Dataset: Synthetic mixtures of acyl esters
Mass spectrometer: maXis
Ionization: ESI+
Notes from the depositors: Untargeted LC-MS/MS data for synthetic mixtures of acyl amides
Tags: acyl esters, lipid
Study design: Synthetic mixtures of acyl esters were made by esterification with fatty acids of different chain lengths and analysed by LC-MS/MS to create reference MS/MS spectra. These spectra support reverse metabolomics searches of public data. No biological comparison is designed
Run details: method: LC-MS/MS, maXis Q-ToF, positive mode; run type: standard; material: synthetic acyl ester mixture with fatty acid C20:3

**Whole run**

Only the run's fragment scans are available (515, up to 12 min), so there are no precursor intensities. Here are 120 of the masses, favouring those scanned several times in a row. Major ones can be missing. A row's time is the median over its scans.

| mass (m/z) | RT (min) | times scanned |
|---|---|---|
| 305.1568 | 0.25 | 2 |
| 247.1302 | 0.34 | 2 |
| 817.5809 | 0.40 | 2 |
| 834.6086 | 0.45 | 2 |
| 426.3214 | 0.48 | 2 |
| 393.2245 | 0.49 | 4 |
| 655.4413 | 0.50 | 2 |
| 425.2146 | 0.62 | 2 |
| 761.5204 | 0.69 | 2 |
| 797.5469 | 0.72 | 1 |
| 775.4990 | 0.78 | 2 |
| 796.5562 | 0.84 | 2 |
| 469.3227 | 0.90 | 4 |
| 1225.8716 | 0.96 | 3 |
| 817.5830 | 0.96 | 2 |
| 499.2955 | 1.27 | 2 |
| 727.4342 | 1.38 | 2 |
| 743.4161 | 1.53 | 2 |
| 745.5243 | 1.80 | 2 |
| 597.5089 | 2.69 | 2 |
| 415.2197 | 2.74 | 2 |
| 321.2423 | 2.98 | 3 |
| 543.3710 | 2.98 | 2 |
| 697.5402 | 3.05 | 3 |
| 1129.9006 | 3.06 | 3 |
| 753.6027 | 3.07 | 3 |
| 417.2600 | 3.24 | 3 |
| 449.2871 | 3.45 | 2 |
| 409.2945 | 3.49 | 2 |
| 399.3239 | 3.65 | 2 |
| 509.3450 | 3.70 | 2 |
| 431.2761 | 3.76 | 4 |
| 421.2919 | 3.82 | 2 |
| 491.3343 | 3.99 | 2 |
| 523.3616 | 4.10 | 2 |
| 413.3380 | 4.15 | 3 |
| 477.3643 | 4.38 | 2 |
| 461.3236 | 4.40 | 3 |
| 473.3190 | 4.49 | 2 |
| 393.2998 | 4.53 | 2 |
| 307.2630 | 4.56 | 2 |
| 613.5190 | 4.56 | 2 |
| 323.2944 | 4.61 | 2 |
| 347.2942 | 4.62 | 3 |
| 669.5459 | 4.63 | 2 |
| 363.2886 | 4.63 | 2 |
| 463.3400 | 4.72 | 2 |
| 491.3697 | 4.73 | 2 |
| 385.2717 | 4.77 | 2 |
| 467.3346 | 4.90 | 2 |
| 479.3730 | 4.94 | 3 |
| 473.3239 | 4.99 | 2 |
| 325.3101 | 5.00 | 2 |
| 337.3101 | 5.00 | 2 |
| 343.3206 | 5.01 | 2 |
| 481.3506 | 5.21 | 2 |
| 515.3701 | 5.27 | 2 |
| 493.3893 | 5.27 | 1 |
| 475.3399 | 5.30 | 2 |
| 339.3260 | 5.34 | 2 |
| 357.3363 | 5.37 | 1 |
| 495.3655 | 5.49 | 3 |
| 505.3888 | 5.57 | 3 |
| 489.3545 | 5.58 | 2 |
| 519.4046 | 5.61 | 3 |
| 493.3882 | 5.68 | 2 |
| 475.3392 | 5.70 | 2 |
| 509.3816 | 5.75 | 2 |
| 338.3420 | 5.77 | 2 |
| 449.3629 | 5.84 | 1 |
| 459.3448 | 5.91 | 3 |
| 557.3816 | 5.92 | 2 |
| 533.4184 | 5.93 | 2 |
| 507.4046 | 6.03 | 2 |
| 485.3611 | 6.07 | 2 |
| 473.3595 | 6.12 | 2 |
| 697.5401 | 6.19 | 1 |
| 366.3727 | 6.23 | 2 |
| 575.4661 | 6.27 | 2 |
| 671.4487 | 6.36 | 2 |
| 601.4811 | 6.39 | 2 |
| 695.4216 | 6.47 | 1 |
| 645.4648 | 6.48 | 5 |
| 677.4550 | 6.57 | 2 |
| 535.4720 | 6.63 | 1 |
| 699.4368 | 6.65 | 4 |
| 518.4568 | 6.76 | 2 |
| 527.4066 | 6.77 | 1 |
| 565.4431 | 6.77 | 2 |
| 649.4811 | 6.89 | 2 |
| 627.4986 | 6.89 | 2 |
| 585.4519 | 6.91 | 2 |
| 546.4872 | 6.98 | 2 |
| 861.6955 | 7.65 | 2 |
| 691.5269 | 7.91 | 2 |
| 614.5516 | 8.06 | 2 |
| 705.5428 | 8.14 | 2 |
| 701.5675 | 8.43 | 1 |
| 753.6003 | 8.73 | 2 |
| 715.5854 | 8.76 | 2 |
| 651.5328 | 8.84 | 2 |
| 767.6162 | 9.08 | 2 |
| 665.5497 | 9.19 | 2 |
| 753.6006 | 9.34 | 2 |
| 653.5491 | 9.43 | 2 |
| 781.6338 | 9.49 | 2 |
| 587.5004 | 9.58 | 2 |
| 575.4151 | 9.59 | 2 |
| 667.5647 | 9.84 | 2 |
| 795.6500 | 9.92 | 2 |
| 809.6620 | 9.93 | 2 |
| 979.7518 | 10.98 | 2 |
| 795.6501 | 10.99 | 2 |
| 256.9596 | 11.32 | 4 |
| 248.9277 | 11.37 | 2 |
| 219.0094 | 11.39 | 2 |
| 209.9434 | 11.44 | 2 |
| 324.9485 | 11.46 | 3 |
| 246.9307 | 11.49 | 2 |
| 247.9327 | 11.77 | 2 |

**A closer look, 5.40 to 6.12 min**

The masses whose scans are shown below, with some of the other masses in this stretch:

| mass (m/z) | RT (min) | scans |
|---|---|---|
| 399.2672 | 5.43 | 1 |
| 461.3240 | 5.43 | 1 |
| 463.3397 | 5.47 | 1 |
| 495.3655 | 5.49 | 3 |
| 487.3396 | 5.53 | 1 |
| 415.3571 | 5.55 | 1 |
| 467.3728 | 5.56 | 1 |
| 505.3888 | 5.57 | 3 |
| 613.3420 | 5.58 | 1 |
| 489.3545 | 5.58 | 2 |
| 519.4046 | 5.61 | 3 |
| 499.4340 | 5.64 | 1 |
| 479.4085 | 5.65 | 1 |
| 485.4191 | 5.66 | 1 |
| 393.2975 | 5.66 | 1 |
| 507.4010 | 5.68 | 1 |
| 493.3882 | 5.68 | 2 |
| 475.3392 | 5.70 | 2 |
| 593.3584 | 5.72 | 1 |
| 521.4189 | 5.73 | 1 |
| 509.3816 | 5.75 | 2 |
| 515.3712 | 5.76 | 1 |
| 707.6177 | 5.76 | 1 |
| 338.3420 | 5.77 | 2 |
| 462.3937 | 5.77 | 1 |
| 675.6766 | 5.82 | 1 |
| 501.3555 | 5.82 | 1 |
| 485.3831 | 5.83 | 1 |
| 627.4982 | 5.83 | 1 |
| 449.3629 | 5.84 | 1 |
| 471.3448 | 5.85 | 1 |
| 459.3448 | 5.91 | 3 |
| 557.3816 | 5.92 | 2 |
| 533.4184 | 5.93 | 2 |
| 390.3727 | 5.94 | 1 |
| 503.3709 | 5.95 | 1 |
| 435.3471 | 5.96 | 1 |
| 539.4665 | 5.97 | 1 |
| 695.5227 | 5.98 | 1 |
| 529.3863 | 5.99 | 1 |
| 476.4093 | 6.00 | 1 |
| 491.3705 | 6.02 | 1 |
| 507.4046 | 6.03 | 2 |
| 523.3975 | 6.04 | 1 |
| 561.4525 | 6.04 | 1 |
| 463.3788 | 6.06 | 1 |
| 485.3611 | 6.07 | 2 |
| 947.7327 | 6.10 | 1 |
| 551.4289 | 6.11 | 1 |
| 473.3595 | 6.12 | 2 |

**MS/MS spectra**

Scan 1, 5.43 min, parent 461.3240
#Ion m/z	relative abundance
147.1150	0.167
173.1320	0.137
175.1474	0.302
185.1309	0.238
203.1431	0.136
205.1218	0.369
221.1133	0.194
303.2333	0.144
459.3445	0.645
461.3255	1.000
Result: Ion formula probably C26H46NaO5+. This ion alone may not settle the call.

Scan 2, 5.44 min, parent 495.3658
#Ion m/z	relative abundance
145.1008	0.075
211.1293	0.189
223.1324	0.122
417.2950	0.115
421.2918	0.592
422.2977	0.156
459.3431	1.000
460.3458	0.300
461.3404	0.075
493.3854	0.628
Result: Losses from the precursor: 2 H2O to 459.3431.

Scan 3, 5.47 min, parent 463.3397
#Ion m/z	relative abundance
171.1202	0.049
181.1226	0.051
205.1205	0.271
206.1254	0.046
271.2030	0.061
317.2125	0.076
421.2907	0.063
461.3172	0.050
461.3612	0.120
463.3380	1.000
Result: Losses from the precursor: C3H6 to 421.2907.

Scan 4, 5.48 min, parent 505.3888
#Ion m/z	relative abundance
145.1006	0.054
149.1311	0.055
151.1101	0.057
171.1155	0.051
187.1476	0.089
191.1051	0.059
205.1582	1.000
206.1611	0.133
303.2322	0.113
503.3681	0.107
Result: The ion is C31H53O5+. Estimated probability 0.94.
Peak formulas, by exact mass:
  m/z 171.1155 C13H15+
  m/z 187.1476 C14H19+
  m/z 205.1582 C14H21O+
  m/z 303.2322 C20H31O2+

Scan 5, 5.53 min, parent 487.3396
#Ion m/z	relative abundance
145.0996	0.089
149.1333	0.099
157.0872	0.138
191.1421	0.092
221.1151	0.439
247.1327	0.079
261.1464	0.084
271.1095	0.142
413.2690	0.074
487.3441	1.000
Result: Not annotated.

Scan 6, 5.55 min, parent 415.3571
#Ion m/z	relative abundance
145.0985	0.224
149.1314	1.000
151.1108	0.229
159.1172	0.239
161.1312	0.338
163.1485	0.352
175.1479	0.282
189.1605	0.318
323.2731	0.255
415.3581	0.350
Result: Ion formula probably C28H47O2+. Estimated probability 0.78.
Peak formulas, by exact mass:
  m/z 159.1172 C12H15+
  m/z 175.1479 C13H19+
  m/z 415.3581 C28H47O2+ (precursor)
Chance of each structure for C28H48O3 [M+H-H2O]+:
  0.07 CCCCOC(=O)CCC(C)C1CCC2C3CCC4CC(O)CCC4(C)C3CCC12C
  0.04 CC(C)COC(=O)CCC(C)C1CCC2C3CCC4CC(O)CCC4(C)C3CCC12C
  0.89 other

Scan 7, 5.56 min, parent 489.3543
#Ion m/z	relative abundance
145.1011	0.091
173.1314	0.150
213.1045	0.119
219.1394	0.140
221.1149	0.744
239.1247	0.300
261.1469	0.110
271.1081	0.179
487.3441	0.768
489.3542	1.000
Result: Ion formula probably C28H50NaO5+. This ion alone may not settle the call. Estimated probability 0.77.
Peak formulas, by exact mass:
  m/z 173.1314 C13H17+
  m/z 221.1149 C11H18NaO3+
  m/z 239.1247 C11H20NaO4+
  m/z 261.1469 C16H21O3+
  m/z 489.3542 C28H50NaO5+ (precursor)

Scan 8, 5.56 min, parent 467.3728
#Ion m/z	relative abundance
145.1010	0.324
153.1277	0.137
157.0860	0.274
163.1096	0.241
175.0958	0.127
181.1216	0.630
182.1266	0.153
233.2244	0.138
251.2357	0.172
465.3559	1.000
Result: Ion formula probably C28H51O5+. Estimated probability 0.78.
Peak formulas, by exact mass:
  m/z 153.1277 C10H17O+
  m/z 157.0860 C8H13O3+
  m/z 175.0958 C8H15O4+
  m/z 181.1216 C11H17O2+
  m/z 251.2357 C17H31O+

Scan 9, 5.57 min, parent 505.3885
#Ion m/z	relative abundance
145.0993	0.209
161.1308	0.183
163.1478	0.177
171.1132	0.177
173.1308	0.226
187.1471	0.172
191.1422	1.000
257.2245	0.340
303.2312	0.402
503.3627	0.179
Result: The ion is C31H53O5+.

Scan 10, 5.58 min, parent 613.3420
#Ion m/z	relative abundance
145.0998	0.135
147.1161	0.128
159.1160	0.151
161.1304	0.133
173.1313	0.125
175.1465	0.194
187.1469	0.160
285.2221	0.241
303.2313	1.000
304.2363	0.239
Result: Low-mass fragments fit 159.1160 C12H15+.

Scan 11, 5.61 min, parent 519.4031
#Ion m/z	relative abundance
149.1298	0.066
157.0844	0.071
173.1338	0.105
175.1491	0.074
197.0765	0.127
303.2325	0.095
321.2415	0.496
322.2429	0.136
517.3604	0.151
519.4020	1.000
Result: Ion formula probably C32H55O5+.

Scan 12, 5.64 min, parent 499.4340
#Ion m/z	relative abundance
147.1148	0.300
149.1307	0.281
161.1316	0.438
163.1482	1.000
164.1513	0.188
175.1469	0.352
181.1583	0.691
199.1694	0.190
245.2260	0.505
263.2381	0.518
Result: Ion formula probably C30H59O5+. This scan alone may not settle the call. Estimated probability 0.59.
Peak formulas, by exact mass:
  m/z 175.1469 C13H19+
  m/z 181.1583 C12H21O+
  m/z 199.1694 C12H23O2+
  m/z 245.2260 C18H29+
Chance of each structure for C30H58O5 [M+H]+:
  0.22 15-(15-hydroxypentadecanoyloxy)pentadecanoic acid, O=C(O)CCCCCCCCCCCCCCOC(=O)CCCCCCCCCCCCCCO
  0.78 other

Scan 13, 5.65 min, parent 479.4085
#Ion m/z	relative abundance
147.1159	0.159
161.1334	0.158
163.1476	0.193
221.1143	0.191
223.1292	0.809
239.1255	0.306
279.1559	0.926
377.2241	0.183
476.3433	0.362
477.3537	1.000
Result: Ion formula probably C30H55O4+. This scan alone may not settle the call. Much of the strong signal is not assigned to this ion.

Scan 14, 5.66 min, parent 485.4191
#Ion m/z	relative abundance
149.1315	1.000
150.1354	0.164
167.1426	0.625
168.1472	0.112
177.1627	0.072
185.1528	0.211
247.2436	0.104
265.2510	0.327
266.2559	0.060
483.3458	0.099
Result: C29H57O5+; most likely C29H56O5 as [M+H]+. No structure assigned. Estimated probability 0.87.
Peak formulas, by exact mass:
  m/z 167.1426 C11H19O+
  m/z 177.1627 C13H21+
  m/z 185.1528 C11H21O2+
  m/z 265.2510 C18H33O+

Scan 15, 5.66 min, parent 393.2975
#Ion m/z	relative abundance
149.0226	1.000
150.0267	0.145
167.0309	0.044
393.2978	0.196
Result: C22H42NaO4+; most likely C22H42O4 as [M+Na]+. No structure assigned.

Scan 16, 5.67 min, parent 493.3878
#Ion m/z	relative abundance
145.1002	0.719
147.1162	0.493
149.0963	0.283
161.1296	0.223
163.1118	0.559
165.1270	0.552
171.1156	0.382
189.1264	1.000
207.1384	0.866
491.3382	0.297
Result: Ion formula probably C30H53O5+. Estimated probability 0.76.
Peak formulas, by exact mass:
  m/z 149.0963 C10H13O+
  m/z 163.1118 C11H15O+
  m/z 165.1270 C11H17O+
  m/z 171.1156 C13H15+
  m/z 189.1264 C13H17O+
  m/z 207.1384 C13H19O2+

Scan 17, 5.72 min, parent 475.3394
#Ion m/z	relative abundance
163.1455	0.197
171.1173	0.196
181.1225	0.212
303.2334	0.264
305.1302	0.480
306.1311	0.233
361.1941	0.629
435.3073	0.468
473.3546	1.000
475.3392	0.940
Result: Ion formula probably C27H48NaO5+. This ion alone may not settle the call.

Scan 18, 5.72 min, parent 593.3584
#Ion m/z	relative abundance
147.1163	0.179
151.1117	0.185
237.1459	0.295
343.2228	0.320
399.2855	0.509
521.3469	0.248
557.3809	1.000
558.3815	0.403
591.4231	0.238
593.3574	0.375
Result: Losses from the precursor: HCl to 557.3809.

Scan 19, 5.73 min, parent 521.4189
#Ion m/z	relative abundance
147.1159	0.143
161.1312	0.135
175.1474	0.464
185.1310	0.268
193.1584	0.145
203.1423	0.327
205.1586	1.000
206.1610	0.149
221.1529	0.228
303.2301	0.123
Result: Ion formula probably C32H57O5+. Estimated probability 0.76.
Peak formulas, by exact mass:
  m/z 175.1474 C13H19+
  m/z 193.1584 C13H21O+
  m/z 203.1423 C14H19O+
  m/z 205.1586 C14H21O+
  m/z 221.1529 C14H21O2+
  m/z 303.2301 C20H31O2+

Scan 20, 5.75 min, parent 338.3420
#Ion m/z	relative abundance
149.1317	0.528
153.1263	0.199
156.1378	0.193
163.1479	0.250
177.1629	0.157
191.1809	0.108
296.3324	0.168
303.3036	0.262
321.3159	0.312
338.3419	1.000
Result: A weak lead: FA 22:1 amide, C22H43NO, [M+H]+. Estimated probability 0.56.
Peak formulas, by exact mass:
  m/z 153.1263 C10H17O+
  m/z 156.1378 C9H18NO+
  m/z 177.1629 C13H21+
  m/z 303.3036 C22H39+ loss of H2O + NH3
  m/z 321.3159 C22H41O+ loss of NH3
  m/z 338.3419 C22H44NO+ (precursor)

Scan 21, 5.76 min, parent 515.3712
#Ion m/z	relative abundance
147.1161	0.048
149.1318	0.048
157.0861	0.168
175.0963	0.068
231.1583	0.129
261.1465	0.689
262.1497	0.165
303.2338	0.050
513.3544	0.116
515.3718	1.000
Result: Low-mass fragments fit 157.0861 C8H13O3+.

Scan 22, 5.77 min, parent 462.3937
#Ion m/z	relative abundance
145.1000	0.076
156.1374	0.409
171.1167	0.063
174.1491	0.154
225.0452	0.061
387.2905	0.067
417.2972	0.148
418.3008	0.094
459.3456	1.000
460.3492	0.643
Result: Ion formula probably C29H52NO3+. Much of the strong signal is not assigned to this ion.

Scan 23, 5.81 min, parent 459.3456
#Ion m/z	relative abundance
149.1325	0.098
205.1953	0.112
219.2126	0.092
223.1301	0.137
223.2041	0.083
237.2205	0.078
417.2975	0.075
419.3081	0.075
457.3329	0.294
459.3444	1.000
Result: Losses from the precursor: C3H6 to 417.2975.

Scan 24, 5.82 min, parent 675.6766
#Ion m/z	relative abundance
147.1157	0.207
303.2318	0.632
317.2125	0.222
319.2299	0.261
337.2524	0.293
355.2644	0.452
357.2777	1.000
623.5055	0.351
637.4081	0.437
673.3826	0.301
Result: The ion is C44H87N2O2+. This scan alone may not settle the call.

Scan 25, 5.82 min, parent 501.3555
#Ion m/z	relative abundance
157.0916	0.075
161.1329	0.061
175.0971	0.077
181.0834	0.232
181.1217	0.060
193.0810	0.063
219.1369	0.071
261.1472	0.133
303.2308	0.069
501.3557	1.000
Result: Unassigned.

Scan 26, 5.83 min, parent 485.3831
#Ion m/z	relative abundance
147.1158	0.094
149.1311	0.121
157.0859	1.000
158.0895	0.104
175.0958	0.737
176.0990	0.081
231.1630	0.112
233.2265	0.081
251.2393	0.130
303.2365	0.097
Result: Ion formula probably C28H53O6+. Estimated probability 0.76.
Peak formulas, by exact mass:
  m/z 157.0859 C8H13O3+
  m/z 175.0958 C8H15O4+
  m/z 233.2265 C17H29+

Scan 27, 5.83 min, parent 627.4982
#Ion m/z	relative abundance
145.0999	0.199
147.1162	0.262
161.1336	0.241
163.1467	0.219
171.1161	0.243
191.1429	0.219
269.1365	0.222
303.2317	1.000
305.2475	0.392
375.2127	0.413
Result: The ion is C40H67O5+.

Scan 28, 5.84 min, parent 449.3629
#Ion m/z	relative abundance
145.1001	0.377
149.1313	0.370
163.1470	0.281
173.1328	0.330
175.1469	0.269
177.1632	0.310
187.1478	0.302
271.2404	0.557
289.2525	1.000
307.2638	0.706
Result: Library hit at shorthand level: *OC(CCCCC)CC(=O)O with * = one 20:3 acyl chain | C28H48O4 | [M+H]+.
Peak formulas, by exact mass:
  m/z 173.1328 C13H17+
  m/z 175.1469 C13H19+
  m/z 177.1632 C13H21+
  m/z 187.1478 C14H19+
  m/z 271.2404 C20H31+
  m/z 289.2525 C20H33O+
  m/z 307.2638 C20H35O2+

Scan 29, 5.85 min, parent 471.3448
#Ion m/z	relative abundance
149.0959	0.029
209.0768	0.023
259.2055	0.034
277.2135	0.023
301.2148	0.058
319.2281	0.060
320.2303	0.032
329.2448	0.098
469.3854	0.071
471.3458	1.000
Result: Appears at about the same time as scan 28, and the two masses fit one molecule, C28H48O4, as [M+H]+ there and [M+Na]+ here. The ion is then C28H48NaO4+.
Peak formulas, by exact mass:
  m/z 149.0959 C10H13O+
  m/z 259.2055 C18H27O+
  m/z 277.2135 C16H30NaO2+
  m/z 301.2148 C20H29O2+
  m/z 329.2448 C20H34NaO2+
  m/z 471.3458 C28H48NaO4+ (precursor)
Chance of each structure for C28H48O4 [M+Na]+:
  0.25 Typhasterol, CC(C)C(C)C(O)C(O)C(C)C1CCC2C3CC(=O)C4CC(O)CCC4(C)C3CCC12C
  0.04 6-Deoxodolichosterone, C=C(C(C)C)C(O)C(O)C(C)C1CCC2C3CCC4CC(O)C(O)CC4(C)C3CCC12C
  0.71 other

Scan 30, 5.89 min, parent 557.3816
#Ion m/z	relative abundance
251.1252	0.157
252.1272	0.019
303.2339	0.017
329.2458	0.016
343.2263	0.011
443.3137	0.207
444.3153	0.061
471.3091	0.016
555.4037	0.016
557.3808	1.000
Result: Ion formula probably C32H54NaO6+. Estimated probability 0.55.
Peak formulas, by exact mass:
  m/z 251.1252 C12H20NaO4+
  m/z 343.2263 C22H31O3+
  m/z 557.3808 C32H54NaO6+ (precursor)

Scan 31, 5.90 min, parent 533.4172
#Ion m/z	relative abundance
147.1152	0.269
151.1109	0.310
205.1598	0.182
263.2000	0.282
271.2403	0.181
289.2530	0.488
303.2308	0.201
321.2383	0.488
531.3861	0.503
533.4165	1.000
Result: Unknown.

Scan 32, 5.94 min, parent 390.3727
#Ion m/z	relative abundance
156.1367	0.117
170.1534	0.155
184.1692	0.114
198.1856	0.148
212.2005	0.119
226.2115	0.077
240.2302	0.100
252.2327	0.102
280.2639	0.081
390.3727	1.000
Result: Ion formula probably C26H48NO+. Estimated probability 0.78.
Peak formulas, by exact mass:
  m/z 170.1534 C10H20NO+
  m/z 184.1692 C11H22NO+
  m/z 198.1856 C12H24NO+
  m/z 212.2005 C13H26NO+
  m/z 252.2327 C16H30NO+
  m/z 280.2639 C18H34NO+
  m/z 390.3727 C26H48NO+ (precursor)
Chance of each structure for C26H47NO [M+H]+:
  0.17 N-octyloctadeca-9,12,15-trienamide, CCC=CCC=CCC=CCCCCCCCC(=O)NCCCCCCCC
  0.83 other

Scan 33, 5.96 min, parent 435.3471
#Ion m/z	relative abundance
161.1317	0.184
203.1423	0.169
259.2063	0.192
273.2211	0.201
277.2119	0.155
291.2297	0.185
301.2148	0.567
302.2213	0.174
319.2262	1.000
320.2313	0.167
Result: Ion formula probably C27H47O4+. Estimated probability 0.86.
Peak formulas, by exact mass:
  m/z 203.1423 C14H19O+
  m/z 259.2063 C18H27O+
  m/z 273.2211 C19H29O+
  m/z 319.2262 C20H31O3+

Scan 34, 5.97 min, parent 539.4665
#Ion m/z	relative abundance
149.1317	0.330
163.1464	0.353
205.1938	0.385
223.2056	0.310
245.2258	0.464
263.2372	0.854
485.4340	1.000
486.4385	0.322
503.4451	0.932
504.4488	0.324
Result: Ion formula probably C33H63O5+. This scan alone may not settle the call. Estimated probability 0.77.
Peak formulas, by exact mass:
  m/z 205.1938 C15H25+
  m/z 223.2056 C15H27O+
  m/z 245.2258 C18H29+
  m/z 263.2372 C18H31O+
  m/z 485.4340 C33H57O2+ loss of 3 H2O
  m/z 503.4451 C33H59O3+ loss of 2 H2O

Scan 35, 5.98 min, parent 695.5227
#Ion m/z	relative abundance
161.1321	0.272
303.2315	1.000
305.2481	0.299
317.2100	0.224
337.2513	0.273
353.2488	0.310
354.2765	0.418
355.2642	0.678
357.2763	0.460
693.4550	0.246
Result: Ion formula probably C44H71O6+. Estimated probability 0.55.
Peak formulas, by exact mass:
  m/z 303.2315 C20H31O2+
  m/z 305.2481 C20H33O2+
  m/z 317.2100 C20H29O3+
  m/z 337.2513 C24H33O+

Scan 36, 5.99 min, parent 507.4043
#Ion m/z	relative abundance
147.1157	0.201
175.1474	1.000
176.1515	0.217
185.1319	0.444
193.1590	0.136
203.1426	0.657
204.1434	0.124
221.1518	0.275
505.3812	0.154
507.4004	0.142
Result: Ion formula probably C31H55O5+. Estimated probability 0.80.
Peak formulas, by exact mass:
  m/z 175.1474 C13H19+
  m/z 185.1319 C14H17+
  m/z 193.1590 C13H21O+
  m/z 203.1426 C14H19O+
  m/z 507.4004 C31H55O5+ (precursor)

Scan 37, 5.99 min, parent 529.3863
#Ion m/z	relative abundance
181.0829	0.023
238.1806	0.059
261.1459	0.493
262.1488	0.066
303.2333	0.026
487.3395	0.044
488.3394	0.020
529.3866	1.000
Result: Ion formula probably C31H54NaO5+. This ion alone may not settle the call. Estimated probability 0.79.
Peak formulas, by exact mass:
  m/z 181.0829 C8H14NaO3+
  m/z 261.1459 C14H22NaO3+
  m/z 487.3395 C28H48NaO5+ loss of C3H6
  m/z 529.3866 C31H54NaO5+ (precursor)

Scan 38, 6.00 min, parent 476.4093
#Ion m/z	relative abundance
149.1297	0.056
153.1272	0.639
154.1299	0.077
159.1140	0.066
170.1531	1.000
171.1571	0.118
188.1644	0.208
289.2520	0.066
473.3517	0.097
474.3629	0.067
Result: C30H54NO3+; most likely C30H53NO3 as [M+H]+. No structure assigned. Estimated probability 0.81.
Peak formulas, by exact mass:
  m/z 153.1272 C10H17O+
  m/z 170.1531 C10H20NO+
  m/z 188.1644 C10H22NO2+
  m/z 289.2520 C20H33O+

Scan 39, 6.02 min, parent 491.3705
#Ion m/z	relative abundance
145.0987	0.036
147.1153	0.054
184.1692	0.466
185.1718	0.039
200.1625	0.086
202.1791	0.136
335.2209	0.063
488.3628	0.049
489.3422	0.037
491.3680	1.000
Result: Ion formula probably C28H52NaO5+. This ion alone may not settle the call.

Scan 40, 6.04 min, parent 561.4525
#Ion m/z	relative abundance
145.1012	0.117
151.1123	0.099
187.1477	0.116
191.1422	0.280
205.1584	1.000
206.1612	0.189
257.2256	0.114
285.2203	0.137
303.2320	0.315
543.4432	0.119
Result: Ion formula probably C35H61O5+. Estimated probability 0.88.
Peak formulas, by exact mass:
  m/z 187.1477 C14H19+
  m/z 191.1422 C13H19O+
  m/z 205.1584 C14H21O+
  m/z 257.2256 C19H29+
  m/z 285.2203 C20H29O+
  m/z 303.2320 C20H31O2+

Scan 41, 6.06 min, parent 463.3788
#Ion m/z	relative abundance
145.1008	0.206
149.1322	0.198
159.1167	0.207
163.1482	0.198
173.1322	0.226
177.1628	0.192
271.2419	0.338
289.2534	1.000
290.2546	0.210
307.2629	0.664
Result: [M+H]+ of *OC(CCCCCC)CC(=O)O with * = one 20:3 acyl chain, C29H50O4; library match, given at the level the spectrum supports. The chain is known only by its carbons and double bonds.
Peak formulas, by exact mass:
  m/z 159.1167 C12H15+
  m/z 173.1322 C13H17+
  m/z 177.1628 C13H21+
  m/z 271.2419 C20H31+
  m/z 307.2629 C20H35O2+

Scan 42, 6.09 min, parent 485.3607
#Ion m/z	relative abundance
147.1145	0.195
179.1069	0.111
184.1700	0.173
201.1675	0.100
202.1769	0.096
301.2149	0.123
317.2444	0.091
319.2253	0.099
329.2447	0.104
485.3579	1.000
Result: Comes out with scan 41, and together they fit one molecule, C29H50O4, as [M+H]+ there and [M+Na]+ here. [M+Na]+ of C29H50O4; a weak lead is 3-[(8Z,11Z,14Z)-icosa-8,11,14-trienoyl]oxynonanoic acid, CCCCCC=CCC=CCC=CCCCCCCC(=O)OC(CCCCCC)CC(=O)O or something close to it. This ion alone may not settle the call. Estimated probability 0.51.
Peak formulas, by exact mass:
  m/z 179.1069 C11H15O2+
  m/z 301.2149 C20H29O2+
  m/z 317.2444 C19H34NaO2+
  m/z 319.2253 C20H31O3+
  m/z 329.2447 C20H34NaO2+
  m/z 485.3579 C29H50NaO4+ (precursor)

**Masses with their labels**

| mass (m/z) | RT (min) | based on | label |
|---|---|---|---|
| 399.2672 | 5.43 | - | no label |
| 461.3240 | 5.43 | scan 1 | tentatively C26H46NaO5+ |
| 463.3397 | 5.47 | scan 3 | no label |
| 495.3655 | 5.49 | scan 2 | no label |
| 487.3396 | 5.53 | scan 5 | no label |
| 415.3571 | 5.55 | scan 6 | tentatively C28H47O2+ |
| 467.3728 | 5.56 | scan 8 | tentatively C28H51O5+ |
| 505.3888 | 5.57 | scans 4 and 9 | C31H53O5+ |
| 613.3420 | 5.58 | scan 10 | no label |
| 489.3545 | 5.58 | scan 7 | tentatively C28H50NaO5+ |
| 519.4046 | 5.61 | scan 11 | tentatively C32H55O5+ |
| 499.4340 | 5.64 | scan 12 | tentatively C30H59O5+ |
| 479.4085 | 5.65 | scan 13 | tentatively C30H55O4+ (the spectrum may be mixed) |
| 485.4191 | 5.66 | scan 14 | probably C29H56O5 [M+H]+ |
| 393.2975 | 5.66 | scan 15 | probably C22H42O4 [M+Na]+ |
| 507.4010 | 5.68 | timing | probably [M+Na]+ of the molecule that gives 485.4191 (C29H56O5) |
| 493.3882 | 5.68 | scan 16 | tentatively C30H53O5+ |
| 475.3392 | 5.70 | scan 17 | tentatively C27H48NaO5+ |
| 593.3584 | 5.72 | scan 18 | no label |
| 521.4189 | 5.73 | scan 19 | tentatively C32H57O5+ |
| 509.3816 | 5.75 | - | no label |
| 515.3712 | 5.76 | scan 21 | no label |
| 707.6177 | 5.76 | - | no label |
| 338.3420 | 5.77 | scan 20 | tentatively FA 22:1 amide, C22H43NO [M+H]+, usually a lab contaminant |
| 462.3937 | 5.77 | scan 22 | tentatively C29H52NO3+ (the spectrum may be mixed) |
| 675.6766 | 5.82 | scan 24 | probably C44H87N2O2+ |
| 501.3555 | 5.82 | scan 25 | no label |
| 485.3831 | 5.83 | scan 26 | tentatively C28H53O6+ |
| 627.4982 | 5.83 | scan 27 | probably C40H67O5+ |
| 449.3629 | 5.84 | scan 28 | probably C28H48O4 [M+H]+ |
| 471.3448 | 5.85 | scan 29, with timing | probably [M+Na]+ of the molecule that gives 449.3629 (C28H48O4) |
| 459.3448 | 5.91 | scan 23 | no label |
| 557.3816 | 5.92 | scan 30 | tentatively C32H54NaO6+ |
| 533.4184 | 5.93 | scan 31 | no label |
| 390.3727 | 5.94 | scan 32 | tentatively C26H48NO+ |
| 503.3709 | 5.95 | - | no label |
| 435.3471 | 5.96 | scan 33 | tentatively C27H47O4+ |
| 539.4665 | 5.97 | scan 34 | tentatively C33H63O5+ |
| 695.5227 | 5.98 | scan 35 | tentatively C44H71O6+ |
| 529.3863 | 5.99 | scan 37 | tentatively C31H54NaO5+ |
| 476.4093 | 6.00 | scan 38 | probably C30H53NO3 [M+H]+ |
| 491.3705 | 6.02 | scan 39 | tentatively C28H52NaO5+ |
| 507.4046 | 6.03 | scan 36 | tentatively C31H55O5+ |
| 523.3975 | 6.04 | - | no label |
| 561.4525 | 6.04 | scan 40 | tentatively C35H61O5+ |
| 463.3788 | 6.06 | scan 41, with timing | probably [M+H]+ of the molecule that gives 485.3611 (C29H50O4) |
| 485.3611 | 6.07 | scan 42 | tentatively 3-[(8Z,11Z,14Z)-icosa-8,11,14-trienoyl]oxynonanoic acid or an isomer, C29H50O4 [M+Na]+ |
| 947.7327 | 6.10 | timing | probably [2M+Na]+ of the molecule that gives 485.3611 (C29H50O4) |
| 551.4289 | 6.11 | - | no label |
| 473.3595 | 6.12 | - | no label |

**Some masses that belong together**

- At 5.66 min, 2 masses probably come from one molecule, C29H56O5: 485.4191 [M+H]+ and 507.4010 [M+Na]+.
- At 5.84 min, 2 masses probably come from one molecule, C28H48O4: 449.3629 [M+H]+ and 471.3448 [M+Na]+.
- At 6.07 min, 3 masses probably come from one molecule, tentatively 3-[(8Z,11Z,14Z)-icosa-8,11,14-trienoyl]oxynonanoic acid or an isomer (C29H50O4): 485.3611 [M+Na]+, 463.3788 [M+H]+ and 947.7327 [2M+Na]+.